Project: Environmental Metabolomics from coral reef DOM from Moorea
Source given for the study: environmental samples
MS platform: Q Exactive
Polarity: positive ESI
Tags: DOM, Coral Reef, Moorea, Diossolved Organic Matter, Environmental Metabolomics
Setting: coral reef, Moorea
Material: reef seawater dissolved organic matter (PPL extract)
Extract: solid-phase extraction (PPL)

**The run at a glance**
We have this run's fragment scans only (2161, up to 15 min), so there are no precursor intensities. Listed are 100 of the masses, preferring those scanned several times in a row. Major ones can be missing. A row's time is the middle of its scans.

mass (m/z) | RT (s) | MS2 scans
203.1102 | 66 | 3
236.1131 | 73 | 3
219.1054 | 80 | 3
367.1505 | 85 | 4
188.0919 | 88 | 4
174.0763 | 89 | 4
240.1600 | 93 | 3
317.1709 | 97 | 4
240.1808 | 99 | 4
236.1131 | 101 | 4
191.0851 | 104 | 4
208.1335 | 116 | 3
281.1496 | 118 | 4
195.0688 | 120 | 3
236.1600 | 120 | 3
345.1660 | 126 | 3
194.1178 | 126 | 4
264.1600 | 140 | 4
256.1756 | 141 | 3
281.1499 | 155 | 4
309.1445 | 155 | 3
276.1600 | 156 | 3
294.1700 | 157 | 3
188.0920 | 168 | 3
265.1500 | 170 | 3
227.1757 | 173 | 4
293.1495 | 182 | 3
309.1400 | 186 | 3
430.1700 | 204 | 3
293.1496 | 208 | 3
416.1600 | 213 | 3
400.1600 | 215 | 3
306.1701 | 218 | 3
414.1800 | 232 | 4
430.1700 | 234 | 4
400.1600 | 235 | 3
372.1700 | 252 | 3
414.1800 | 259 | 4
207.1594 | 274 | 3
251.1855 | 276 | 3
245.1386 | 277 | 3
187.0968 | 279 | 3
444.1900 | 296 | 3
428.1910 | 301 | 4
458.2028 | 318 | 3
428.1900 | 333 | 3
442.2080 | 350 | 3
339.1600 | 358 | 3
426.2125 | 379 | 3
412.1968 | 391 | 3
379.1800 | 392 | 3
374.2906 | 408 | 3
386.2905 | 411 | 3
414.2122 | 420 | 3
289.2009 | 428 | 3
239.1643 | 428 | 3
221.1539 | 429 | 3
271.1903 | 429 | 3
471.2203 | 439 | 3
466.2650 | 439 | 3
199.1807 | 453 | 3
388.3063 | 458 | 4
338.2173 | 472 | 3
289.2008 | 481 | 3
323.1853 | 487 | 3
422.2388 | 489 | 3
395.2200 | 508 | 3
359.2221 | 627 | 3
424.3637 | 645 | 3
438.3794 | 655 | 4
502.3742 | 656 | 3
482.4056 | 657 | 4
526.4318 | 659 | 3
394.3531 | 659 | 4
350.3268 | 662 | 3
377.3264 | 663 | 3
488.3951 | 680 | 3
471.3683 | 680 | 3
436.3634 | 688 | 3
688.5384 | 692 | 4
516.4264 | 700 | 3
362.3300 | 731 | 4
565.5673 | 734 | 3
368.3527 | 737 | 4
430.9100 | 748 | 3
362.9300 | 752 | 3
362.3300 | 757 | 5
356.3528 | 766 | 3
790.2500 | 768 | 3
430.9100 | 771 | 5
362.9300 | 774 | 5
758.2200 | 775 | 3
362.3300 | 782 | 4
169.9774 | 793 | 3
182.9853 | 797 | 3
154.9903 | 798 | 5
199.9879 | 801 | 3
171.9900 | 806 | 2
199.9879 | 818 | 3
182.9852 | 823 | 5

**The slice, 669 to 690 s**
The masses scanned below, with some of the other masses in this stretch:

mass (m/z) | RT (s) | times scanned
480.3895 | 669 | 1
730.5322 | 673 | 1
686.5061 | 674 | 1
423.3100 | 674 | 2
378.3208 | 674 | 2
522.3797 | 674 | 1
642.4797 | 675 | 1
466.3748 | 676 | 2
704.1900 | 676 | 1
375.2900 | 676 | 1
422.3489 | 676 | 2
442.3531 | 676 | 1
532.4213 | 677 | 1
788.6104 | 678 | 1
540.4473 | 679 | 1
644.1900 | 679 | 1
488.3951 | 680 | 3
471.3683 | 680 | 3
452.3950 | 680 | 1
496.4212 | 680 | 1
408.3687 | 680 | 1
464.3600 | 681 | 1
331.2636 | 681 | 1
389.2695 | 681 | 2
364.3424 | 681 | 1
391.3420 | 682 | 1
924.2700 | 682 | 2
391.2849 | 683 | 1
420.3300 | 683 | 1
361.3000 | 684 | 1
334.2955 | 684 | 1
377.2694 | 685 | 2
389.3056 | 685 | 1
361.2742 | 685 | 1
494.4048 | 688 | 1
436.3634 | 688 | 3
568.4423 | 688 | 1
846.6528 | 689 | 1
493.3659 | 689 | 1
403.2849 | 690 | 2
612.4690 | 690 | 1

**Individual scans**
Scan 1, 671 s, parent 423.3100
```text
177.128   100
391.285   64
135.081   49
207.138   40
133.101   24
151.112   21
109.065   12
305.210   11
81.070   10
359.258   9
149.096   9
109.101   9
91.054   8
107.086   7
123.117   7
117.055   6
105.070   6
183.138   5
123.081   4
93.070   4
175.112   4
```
Likely formula C25H42O5 ([M+H]+, ion C25H43O5+). Confidence 0.87.
Annotated peaks: 391.285 C24H39O4+ loss of CH4O; 359.258 C23H35O3+; 207.138 C13H19O2+; 183.138 C11H19O2+; 177.128 C12H17O+; 175.112 C12H15O+; 151.112 C10H15O+; 149.096 C10H13O+; 135.081 C9H11O+; 133.101 C10H13+; 123.117 C9H15+; 123.081 C8H11O+; 117.055 C5H9O3+; 109.101 C8H13+; 109.065 C7H9O+; 107.086 C8H11+; 105.070 C8H9+; 93.070 C7H9+; 91.054 C7H7+; 81.070 C6H9+

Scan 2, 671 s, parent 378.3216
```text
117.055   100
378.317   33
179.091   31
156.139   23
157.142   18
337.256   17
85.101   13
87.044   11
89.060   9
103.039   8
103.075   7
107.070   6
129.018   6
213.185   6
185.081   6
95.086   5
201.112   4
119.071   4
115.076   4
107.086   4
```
Ion formula C20H44NO5+; adduct and structure open. Confidence 0.95. Class: Carboxylic acids and derivatives.
Annotated peaks: 201.112 C10H17O4+; 179.091 C7H15O5+; 156.139 C9H18NO+; 119.071 C5H11O3+; 117.055 C5H9O3+; 115.076 C6H11O2+; 107.086 C8H11+; 107.070 C4H11O3+; 103.075 C5H11O2+; 103.039 C4H7O3+; 95.086 C7H11+; 87.044 C4H7O2+; 85.101 C6H13+

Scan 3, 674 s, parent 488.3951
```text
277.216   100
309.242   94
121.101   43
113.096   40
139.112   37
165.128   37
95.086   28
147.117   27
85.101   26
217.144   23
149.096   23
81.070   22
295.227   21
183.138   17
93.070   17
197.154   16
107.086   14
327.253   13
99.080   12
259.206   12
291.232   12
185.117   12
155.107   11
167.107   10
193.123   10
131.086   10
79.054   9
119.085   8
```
Tentative composition C27H54NO6+. Another ion of the same compound would help confirm this. Confidence 0.70.
Annotated peaks: 327.253 C19H35O4+; 259.206 C18H27O+; 217.144 C11H21O4+; 197.154 C12H21O2+; 193.123 C12H17O2+; 185.117 C10H17O3+; 183.138 C11H19O2+; 167.107 C10H15O2+; 165.128 C11H17O+; 155.107 C9H15O2+; 149.096 C10H13O+; 147.117 C11H15+; 139.112 C9H15O+; 131.086 C10H11+; 121.101 C9H13+; 119.085 C9H11+; 113.096 C7H13O+; 107.086 C8H11+; 99.080 C6H11O+; 95.086 C7H11+; 93.070 C7H9+; 85.101 C6H13+; 81.070 C6H9+; 79.054 C6H7+

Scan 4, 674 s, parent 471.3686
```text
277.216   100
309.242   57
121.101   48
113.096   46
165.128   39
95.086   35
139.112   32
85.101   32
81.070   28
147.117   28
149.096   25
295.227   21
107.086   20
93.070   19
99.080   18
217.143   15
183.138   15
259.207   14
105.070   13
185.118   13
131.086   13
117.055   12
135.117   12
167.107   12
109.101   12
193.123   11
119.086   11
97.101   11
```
Formula candidates: C27H51O6+, score 0.87. The first would be C27H50O6 as [M+H]+. If C27H51O6+: peaks explained: 309.242 C19H33O3+, 295.227 C18H31O3+, 259.207 C18H27O+, 217.143 C11H21O4+, 193.123 C12H17O2+, 185.118 C10H17O3+, 183.138 C11H19O2+, 167.107 C10H15O2+, 165.128 C11H17O+, 149.096 C10H13O+, 147.117 C11H15+, 139.112 C9H15O+, 135.117 C10H15+, 131.086 C10H11+, 121.101 C9H13+, 119.086 C9H11+, 117.055 C5H9O3+, 113.096 C7H13O+, 109.101 C8H13+, 107.086 C8H11+, 105.070 C8H9+, 99.080 C6H11O+, 97.101 C7H13+, 95.086 C7H11+, 93.070 C7H9+, 85.101 C6H13+, 81.070 C6H9+. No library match.

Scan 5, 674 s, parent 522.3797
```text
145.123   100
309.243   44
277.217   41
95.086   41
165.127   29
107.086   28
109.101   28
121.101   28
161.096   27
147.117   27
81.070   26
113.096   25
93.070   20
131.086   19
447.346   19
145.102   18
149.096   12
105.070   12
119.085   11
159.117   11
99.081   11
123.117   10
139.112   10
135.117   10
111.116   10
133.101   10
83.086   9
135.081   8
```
Tentative composition C30H52NO6+. Confidence 0.89.
Annotated peaks: 447.346 C28H47O4+ loss of C2H5NO2; 309.243 C19H33O3+; 277.217 C18H29O2+; 165.127 C11H17O+; 161.096 C11H13O+; 159.117 C12H15+; 149.096 C10H13O+; 147.117 C11H15+; 145.123 C8H17O2+; 145.102 C11H13+; 139.112 C9H15O+; 135.117 C10H15+; 135.081 C9H11O+; 133.101 C10H13+; 131.086 C10H11+; 123.117 C9H15+; 121.101 C9H13+; 119.085 C9H11+; 113.096 C7H13O+; 111.116 C8H15+; 109.101 C8H13+; 107.086 C8H11+; 105.070 C8H9+; 99.081 C6H11O+; 95.086 C7H11+; 93.070 C7H9+; 83.086 C6H11+; 81.070 C6H9+

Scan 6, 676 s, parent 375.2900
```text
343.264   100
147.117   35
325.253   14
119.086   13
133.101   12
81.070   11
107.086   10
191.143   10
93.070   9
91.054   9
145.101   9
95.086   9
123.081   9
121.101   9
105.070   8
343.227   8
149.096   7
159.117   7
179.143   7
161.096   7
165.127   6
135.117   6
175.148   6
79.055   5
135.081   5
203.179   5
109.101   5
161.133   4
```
Ion formula C24H39O3+; adduct and structure open. Confidence 1.00.
Annotated peaks: 343.264 C23H35O2+ loss of CH4O; 325.253 C23H33O+; 203.179 C15H23+; 191.143 C13H19O+; 179.143 C12H19O+; 175.148 C13H19+; 165.127 C11H17O+; 161.133 C12H17+; 161.096 C11H13O+; 159.117 C12H15+; 149.096 C10H13O+; 147.117 C11H15+; 145.101 C11H13+; 135.117 C10H15+; 135.081 C9H11O+; 133.101 C10H13+; 123.081 C8H11O+; 121.101 C9H13+; 119.086 C9H11+; 109.101 C8H13+; 107.086 C8H11+; 105.070 C8H9+; 95.086 C7H11+; 93.070 C7H9+; 91.054 C7H7+; 81.070 C6H9+; 79.055 C6H7+

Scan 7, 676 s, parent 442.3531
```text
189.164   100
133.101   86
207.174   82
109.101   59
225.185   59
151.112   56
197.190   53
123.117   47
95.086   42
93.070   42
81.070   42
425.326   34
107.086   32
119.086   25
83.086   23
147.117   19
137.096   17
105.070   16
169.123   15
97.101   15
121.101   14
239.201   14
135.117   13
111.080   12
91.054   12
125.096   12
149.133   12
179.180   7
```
Likely formula C25H44O5 ([M+NH4]+, ion C25H48NO5+). Confidence 0.99. Class: Fatty Acyls.
Annotated peaks: 425.326 C25H45O5+ loss of NH3; 239.201 C15H27O2+; 225.185 C14H25O2+; 207.174 C14H23O+; 197.190 C13H25O+; 189.164 C14H21+; 179.180 C13H23+; 169.123 C10H17O2+; 151.112 C10H15O+; 149.133 C11H17+; 147.117 C11H15+; 137.096 C9H13O+; 135.117 C10H15+; 133.101 C10H13+; 125.096 C8H13O+; 123.117 C9H15+; 121.101 C9H13+; 119.086 C9H11+; 111.080 C7H11O+; 109.101 C8H13+; 107.086 C8H11+; 105.070 C8H9+; 97.101 C7H13+; 95.086 C7H11+; 93.070 C7H9+; 91.054 C7H7+; 83.086 C6H11+; 81.070 C6H9+

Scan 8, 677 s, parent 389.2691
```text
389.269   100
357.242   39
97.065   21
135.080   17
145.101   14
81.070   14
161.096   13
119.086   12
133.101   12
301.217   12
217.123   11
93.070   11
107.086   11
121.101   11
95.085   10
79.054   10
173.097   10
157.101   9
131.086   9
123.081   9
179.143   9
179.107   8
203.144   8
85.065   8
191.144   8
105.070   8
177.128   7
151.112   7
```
Ion formula C24H37O4+; adduct and structure open. Confidence 0.97.
Annotated peaks: 389.269 C24H37O4+ (precursor); 357.242 C23H33O3+ loss of CH4O; 301.217 C20H29O2+ loss of C4H8O2; 217.123 C14H17O2+; 203.144 C14H19O+; 191.144 C13H19O+; 179.143 C12H19O+; 179.107 C11H15O2+; 177.128 C12H17O+; 173.097 C12H13O+; 161.096 C11H13O+; 157.101 C12H13+; 151.112 C10H15O+; 145.101 C11H13+; 135.080 C9H11O+; 133.101 C10H13+; 131.086 C10H11+; 123.081 C8H11O+; 121.101 C9H13+; 119.086 C9H11+; 107.086 C8H11+; 105.070 C8H9+; 97.065 C6H9O+; 95.085 C7H11+; 93.070 C7H9+; 85.065 C5H9O+; 81.070 C6H9+; 79.054 C6H7+

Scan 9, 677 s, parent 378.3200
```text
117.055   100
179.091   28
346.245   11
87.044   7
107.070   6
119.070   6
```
[M+NH4]+ of C20H40O5; a weak lead is methyl 2-[2-(2-tridecoxyethoxy)ethoxy]acetate, CCCCCCCCCCCCCOCCOCCOCC(=O)OC or something close to it. Confidence 0.54.
Annotated peaks: 179.091 C7H15O5+; 119.070 C5H11O3+; 117.055 C5H9O3+; 107.070 C4H11O3+; 87.044 C4H7O2+

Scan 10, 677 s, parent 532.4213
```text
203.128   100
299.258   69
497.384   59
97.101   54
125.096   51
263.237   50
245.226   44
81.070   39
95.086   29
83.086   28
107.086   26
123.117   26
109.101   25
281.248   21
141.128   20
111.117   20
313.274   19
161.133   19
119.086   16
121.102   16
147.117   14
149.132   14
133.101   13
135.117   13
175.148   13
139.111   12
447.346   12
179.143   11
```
Likely formula C29H54O7 ([M+NH4]+, ion C29H58NO7+). Confidence 1.00. Class: Fatty Acyls.
Annotated peaks: 497.384 C29H53O6+ loss of H2O + NH3; 447.346 C28H47O4+; 313.274 C19H37O3+; 299.258 C18H35O3+; 281.248 C18H33O2+; 263.237 C18H31O+; 245.226 C18H29+; 203.128 C10H19O4+; 179.143 C12H19O+; 175.148 C13H19+; 161.133 C12H17+; 149.132 C11H17+; 147.117 C11H15+; 141.128 C9H17O+; 139.111 C9H15O+; 135.117 C10H15+; 133.101 C10H13+; 125.096 C8H13O+; 123.117 C9H15+; 121.102 C9H13+; 119.086 C9H11+; 111.117 C8H15+; 109.101 C8H13+; 107.086 C8H11+; 97.101 C7H13+; 95.086 C7H11+; 83.086 C6H11+; 81.070 C6H9+

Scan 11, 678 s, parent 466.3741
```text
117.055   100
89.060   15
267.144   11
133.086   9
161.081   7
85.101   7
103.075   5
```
[M+NH4]+ of C24H48O7; a weak lead is CCCCCCCCCCCCCOCCOCCOCCOCCOCC(=O)OC or something close to it. Confidence 0.62. Class: Carboxylic acids and derivatives.
Annotated peaks: 267.144 C11H23O7+; 161.081 C7H13O4+; 117.055 C5H9O3+; 103.075 C5H11O2+; 85.101 C6H13+

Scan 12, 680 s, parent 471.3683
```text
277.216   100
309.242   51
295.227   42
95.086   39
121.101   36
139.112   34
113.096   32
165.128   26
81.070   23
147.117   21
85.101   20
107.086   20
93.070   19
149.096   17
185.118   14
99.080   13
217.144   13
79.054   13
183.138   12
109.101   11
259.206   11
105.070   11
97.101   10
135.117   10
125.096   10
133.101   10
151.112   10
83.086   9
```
Formula candidates: C27H51O6+, score 0.87. The first would be C27H50O6 as [M+H]+. If C27H51O6+: assigned product ions: 309.242 C19H33O3+, 295.227 C18H31O3+, 259.206 C18H27O+, 217.144 C11H21O4+, 185.118 C10H17O3+, 183.138 C11H19O2+, 165.128 C11H17O+, 151.112 C10H15O+, 149.096 C10H13O+, 147.117 C11H15+, 139.112 C9H15O+, 135.117 C10H15+, 133.101 C10H13+, 125.096 C8H13O+, 121.101 C9H13+, 113.096 C7H13O+, 109.101 C8H13+, 107.086 C8H11+, 105.070 C8H9+, 99.080 C6H11O+, 97.101 C7H13+, 95.086 C7H11+, 93.070 C7H9+, 85.101 C6H13+, 83.086 C6H11+, 81.070 C6H9+, 79.054 C6H7+. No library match.

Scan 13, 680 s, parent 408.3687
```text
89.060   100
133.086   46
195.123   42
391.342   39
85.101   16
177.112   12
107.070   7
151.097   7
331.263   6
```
[M+NH4]+ of C22H46O5; a weak lead is 2-[2-[2-(2-tetradecoxyethoxy)ethoxy]ethoxy]ethanol, CCCCCCCCCCCCCCOCCOCCOCCOCCO or something close to it. Confidence 0.69. Class: Organooxygen compounds.
Annotated peaks: 391.342 C22H47O5+ loss of NH3; 195.123 C8H19O5+; 151.097 C6H15O4+; 107.070 C4H11O3+; 85.101 C6H13+

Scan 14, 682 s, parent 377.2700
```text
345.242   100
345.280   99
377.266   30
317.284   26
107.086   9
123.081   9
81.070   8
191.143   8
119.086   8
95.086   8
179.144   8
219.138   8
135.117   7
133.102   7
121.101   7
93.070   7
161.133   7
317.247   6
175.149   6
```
Ion formula C23H37O4+; adduct and structure open. A better scan would help confirm this. Confidence 0.91.
Annotated peaks: 377.266 C23H37O4+ (precursor); 345.242 C22H33O3+ loss of CH4O; 317.247 C21H33O2+ loss of C2H4O2; 219.138 C14H19O2+; 191.143 C13H19O+; 179.144 C12H19O+; 175.149 C13H19+; 161.133 C12H17+; 135.117 C10H15+; 133.102 C10H13+; 123.081 C8H11O+; 121.101 C9H13+; 119.086 C9H11+; 107.086 C8H11+; 95.086 C7H11+; 93.070 C7H9+; 81.070 C6H9+

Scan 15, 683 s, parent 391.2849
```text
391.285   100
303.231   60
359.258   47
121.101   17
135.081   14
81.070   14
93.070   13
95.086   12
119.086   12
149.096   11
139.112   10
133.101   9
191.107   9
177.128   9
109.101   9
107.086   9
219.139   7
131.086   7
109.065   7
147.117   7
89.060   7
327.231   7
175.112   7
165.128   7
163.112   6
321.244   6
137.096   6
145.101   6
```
Ion formula C24H39O4+; adduct and structure open. Confidence 1.00.
Annotated peaks: 391.285 C24H39O4+ (precursor); 359.258 C23H35O3+ loss of CH4O; 321.244 C20H33O3+ loss of C4H6O; 303.231 C20H31O2+ loss of C4H8O2; 219.139 C14H19O2+; 191.107 C12H15O2+; 177.128 C12H17O+; 175.112 C12H15O+; 165.128 C11H17O+; 163.112 C11H15O+; 149.096 C10H13O+; 147.117 C11H15+; 145.101 C11H13+; 139.112 C9H15O+; 137.096 C9H13O+; 135.081 C9H11O+; 133.101 C10H13+; 131.086 C10H11+; 121.101 C9H13+; 119.086 C9H11+; 109.101 C8H13+; 109.065 C7H9O+; 107.086 C8H11+; 95.086 C7H11+; 93.070 C7H9+; 81.070 C6H9+

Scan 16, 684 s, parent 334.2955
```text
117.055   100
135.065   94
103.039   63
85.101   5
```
Likely formula C18H36O4 ([M+NH4]+, ion C18H40NO4+). Confidence 0.96.
Candidates for C18H36O4 [M+NH4]+, with the chance of each: 0.42 methyl 2-(2-tridecoxyethoxy)acetate, CCCCCCCCCCCCCOCCOCC(=O)OC; 0.58 other
Annotated peaks: 135.065 C5H11O4+; 117.055 C5H9O3+; 103.039 C4H7O3+; 85.101 C6H13+

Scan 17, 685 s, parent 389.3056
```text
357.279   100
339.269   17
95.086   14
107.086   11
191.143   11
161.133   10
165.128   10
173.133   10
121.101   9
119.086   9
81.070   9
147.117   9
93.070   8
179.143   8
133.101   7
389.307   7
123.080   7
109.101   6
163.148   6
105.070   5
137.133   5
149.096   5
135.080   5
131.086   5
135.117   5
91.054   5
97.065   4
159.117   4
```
Level 3: related to the [M+H-H2O]+ ion of Deoxycholic acid, CC(CCC(=O)O)C1CCC2C3CCC4CC(O)CCC4(C)C3CC(O)C12C, with +CH2 (+14.0157 Da). (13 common, 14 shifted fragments) That gives C25H41O3+. The scaffold is a hypothesis.
Annotated peaks: 389.307 C25H41O3+ (precursor); 357.279 C24H37O2+ loss of CH4O; 339.269 C24H35O+; 173.133 C13H17+; 163.148 C12H19+; 161.133 C12H17+; 159.117 C12H15+; 147.117 C11H15+; 137.133 C10H17+; 135.117 C10H15+; 133.101 C10H13+; 131.086 C10H11+; 121.101 C9H13+; 119.086 C9H11+; 109.101 C8H13+; 107.086 C8H11+; 105.070 C8H9+; 95.086 C7H11+; 93.070 C7H9+; 91.054 C7H7+; 81.070 C6H9+

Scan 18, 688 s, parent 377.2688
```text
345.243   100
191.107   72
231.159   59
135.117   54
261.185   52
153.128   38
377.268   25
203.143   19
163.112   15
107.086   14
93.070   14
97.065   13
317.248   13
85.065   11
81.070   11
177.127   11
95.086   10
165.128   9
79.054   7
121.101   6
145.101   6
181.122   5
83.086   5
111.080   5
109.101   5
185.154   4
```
Ion formula C23H37O4+; adduct and structure open. Confidence 0.98.
Annotated peaks: 377.268 C23H37O4+ (precursor); 345.243 C22H33O3+ loss of CH4O; 317.248 C21H33O2+ loss of C2H4O2; 261.185 C17H25O2+; 231.159 C12H23O4+; 203.143 C14H19O+; 191.107 C12H15O2+; 185.154 C11H21O2+; 181.122 C11H17O2+; 177.127 C12H17O+; 165.128 C11H17O+; 163.112 C11H15O+; 153.128 C10H17O+; 145.101 C11H13+; 135.117 C10H15+; 121.101 C9H13+; 111.080 C7H11O+; 109.101 C8H13+; 107.086 C8H11+; 97.065 C6H9O+; 95.086 C7H11+; 93.070 C7H9+; 85.065 C5H9O+; 83.086 C6H11+; 81.070 C6H9+; 79.054 C6H7+

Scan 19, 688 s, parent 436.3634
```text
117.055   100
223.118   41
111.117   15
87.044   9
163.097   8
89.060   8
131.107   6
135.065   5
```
Likely formula C23H46O6 ([M+NH4]+, ion C23H50NO6+). Confidence 0.96.
Candidates for C23H46O6 [M+NH4]+, with the chance of each: 0.20 CCCCCCCCCCCCCCOCCOCCOCCOCC(=O)OC (in silico); 0.80 other
Annotated peaks: 223.118 C9H19O6+; 163.097 C7H15O4+; 135.065 C5H11O4+; 131.107 C7H15O2+; 117.055 C5H9O3+; 111.117 C8H15+; 87.044 C4H7O2+

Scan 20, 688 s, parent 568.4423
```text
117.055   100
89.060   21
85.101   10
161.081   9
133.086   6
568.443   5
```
Likely formula C29H58O9 ([M+NH4]+, ion C29H62NO9+). Confidence 0.99. Class: Carboxylic acids and derivatives.
Candidates for C29H58O9 [M+NH4]+, with the chance of each: 0.21 CCCCCCCCCCCCCCOCCOCCOCCOCCOCCOCCOCC(=O)OC (in silico); 0.79 other
Annotated peaks: 568.443 C29H62NO9+ (precursor); 161.081 C7H13O4+; 133.086 C6H13O3+; 117.055 C5H9O3+; 89.060 C4H9O2+; 85.101 C6H13+

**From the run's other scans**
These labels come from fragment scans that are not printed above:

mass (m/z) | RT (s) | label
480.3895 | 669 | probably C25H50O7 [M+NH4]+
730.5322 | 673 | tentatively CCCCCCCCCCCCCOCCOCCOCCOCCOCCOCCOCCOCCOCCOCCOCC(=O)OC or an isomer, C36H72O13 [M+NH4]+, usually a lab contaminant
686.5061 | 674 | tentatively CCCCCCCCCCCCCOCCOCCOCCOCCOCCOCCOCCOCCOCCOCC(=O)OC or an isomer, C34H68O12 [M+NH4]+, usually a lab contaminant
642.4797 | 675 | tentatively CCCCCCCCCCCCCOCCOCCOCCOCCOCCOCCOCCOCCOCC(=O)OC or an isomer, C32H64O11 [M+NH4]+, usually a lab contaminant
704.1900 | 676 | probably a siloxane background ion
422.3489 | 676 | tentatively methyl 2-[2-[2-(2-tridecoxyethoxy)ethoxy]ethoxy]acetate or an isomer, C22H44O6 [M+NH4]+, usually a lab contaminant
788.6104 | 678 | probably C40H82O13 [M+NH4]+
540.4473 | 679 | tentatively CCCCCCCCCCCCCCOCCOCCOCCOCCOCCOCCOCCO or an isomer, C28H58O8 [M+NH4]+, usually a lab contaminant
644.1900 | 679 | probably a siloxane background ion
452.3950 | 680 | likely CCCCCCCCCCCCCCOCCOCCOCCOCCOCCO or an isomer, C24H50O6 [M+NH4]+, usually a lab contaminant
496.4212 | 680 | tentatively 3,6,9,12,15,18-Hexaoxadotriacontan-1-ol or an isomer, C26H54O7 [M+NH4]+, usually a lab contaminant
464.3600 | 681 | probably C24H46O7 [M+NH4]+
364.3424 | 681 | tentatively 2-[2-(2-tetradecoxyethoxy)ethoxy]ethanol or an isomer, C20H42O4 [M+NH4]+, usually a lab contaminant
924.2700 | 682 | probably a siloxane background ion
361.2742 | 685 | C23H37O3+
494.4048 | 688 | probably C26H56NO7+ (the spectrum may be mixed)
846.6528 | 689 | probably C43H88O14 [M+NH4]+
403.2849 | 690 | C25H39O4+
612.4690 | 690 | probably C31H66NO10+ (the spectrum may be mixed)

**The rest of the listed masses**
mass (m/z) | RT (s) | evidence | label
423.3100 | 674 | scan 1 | probably C25H42O5 [M+H]+
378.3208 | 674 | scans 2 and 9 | tentatively methyl 2-[2-(2-tridecoxyethoxy)ethoxy]acetate or an isomer, C20H40O5 [M+NH4]+, usually a lab contaminant
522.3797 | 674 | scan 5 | tentatively C30H52NO6+
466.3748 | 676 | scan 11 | tentatively CCCCCCCCCCCCCOCCOCCOCCOCCOCC(=O)OC or an isomer, C24H48O7 [M+NH4]+, usually a lab contaminant
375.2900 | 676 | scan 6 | C24H39O3+
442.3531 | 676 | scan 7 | probably C25H44O5 [M+NH4]+
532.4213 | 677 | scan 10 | probably C29H54O7 [M+NH4]+
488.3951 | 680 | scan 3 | tentatively C27H54NO6+
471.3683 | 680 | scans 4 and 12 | unknown
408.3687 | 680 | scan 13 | tentatively 2-[2-[2-(2-tetradecoxyethoxy)ethoxy]ethoxy]ethanol or an isomer, C22H46O5 [M+NH4]+, usually a lab contaminant
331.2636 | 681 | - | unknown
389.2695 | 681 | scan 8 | C24H37O4+
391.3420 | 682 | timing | probably [M+H]+ of the molecule that gives 408.3687 (C22H46O5), usually a lab contaminant
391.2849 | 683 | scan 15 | C24H39O4+
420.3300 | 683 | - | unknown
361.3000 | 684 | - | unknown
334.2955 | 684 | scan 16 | probably C18H36O4 [M+NH4]+
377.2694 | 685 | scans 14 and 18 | probably C23H37O4+
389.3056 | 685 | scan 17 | C25H41O3+
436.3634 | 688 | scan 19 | probably C23H46O6 [M+NH4]+
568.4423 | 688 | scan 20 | probably C29H58O9 [M+NH4]+
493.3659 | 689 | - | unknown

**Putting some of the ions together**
- At 680 s, 2 masses probably come from one molecule, tentatively 2-[2-[2-(2-tetradecoxyethoxy)ethoxy]ethoxy]ethanol or an isomer (C22H46O5), usually a lab contaminant: 408.3687 [M+NH4]+ and 391.3420 [M+H]+.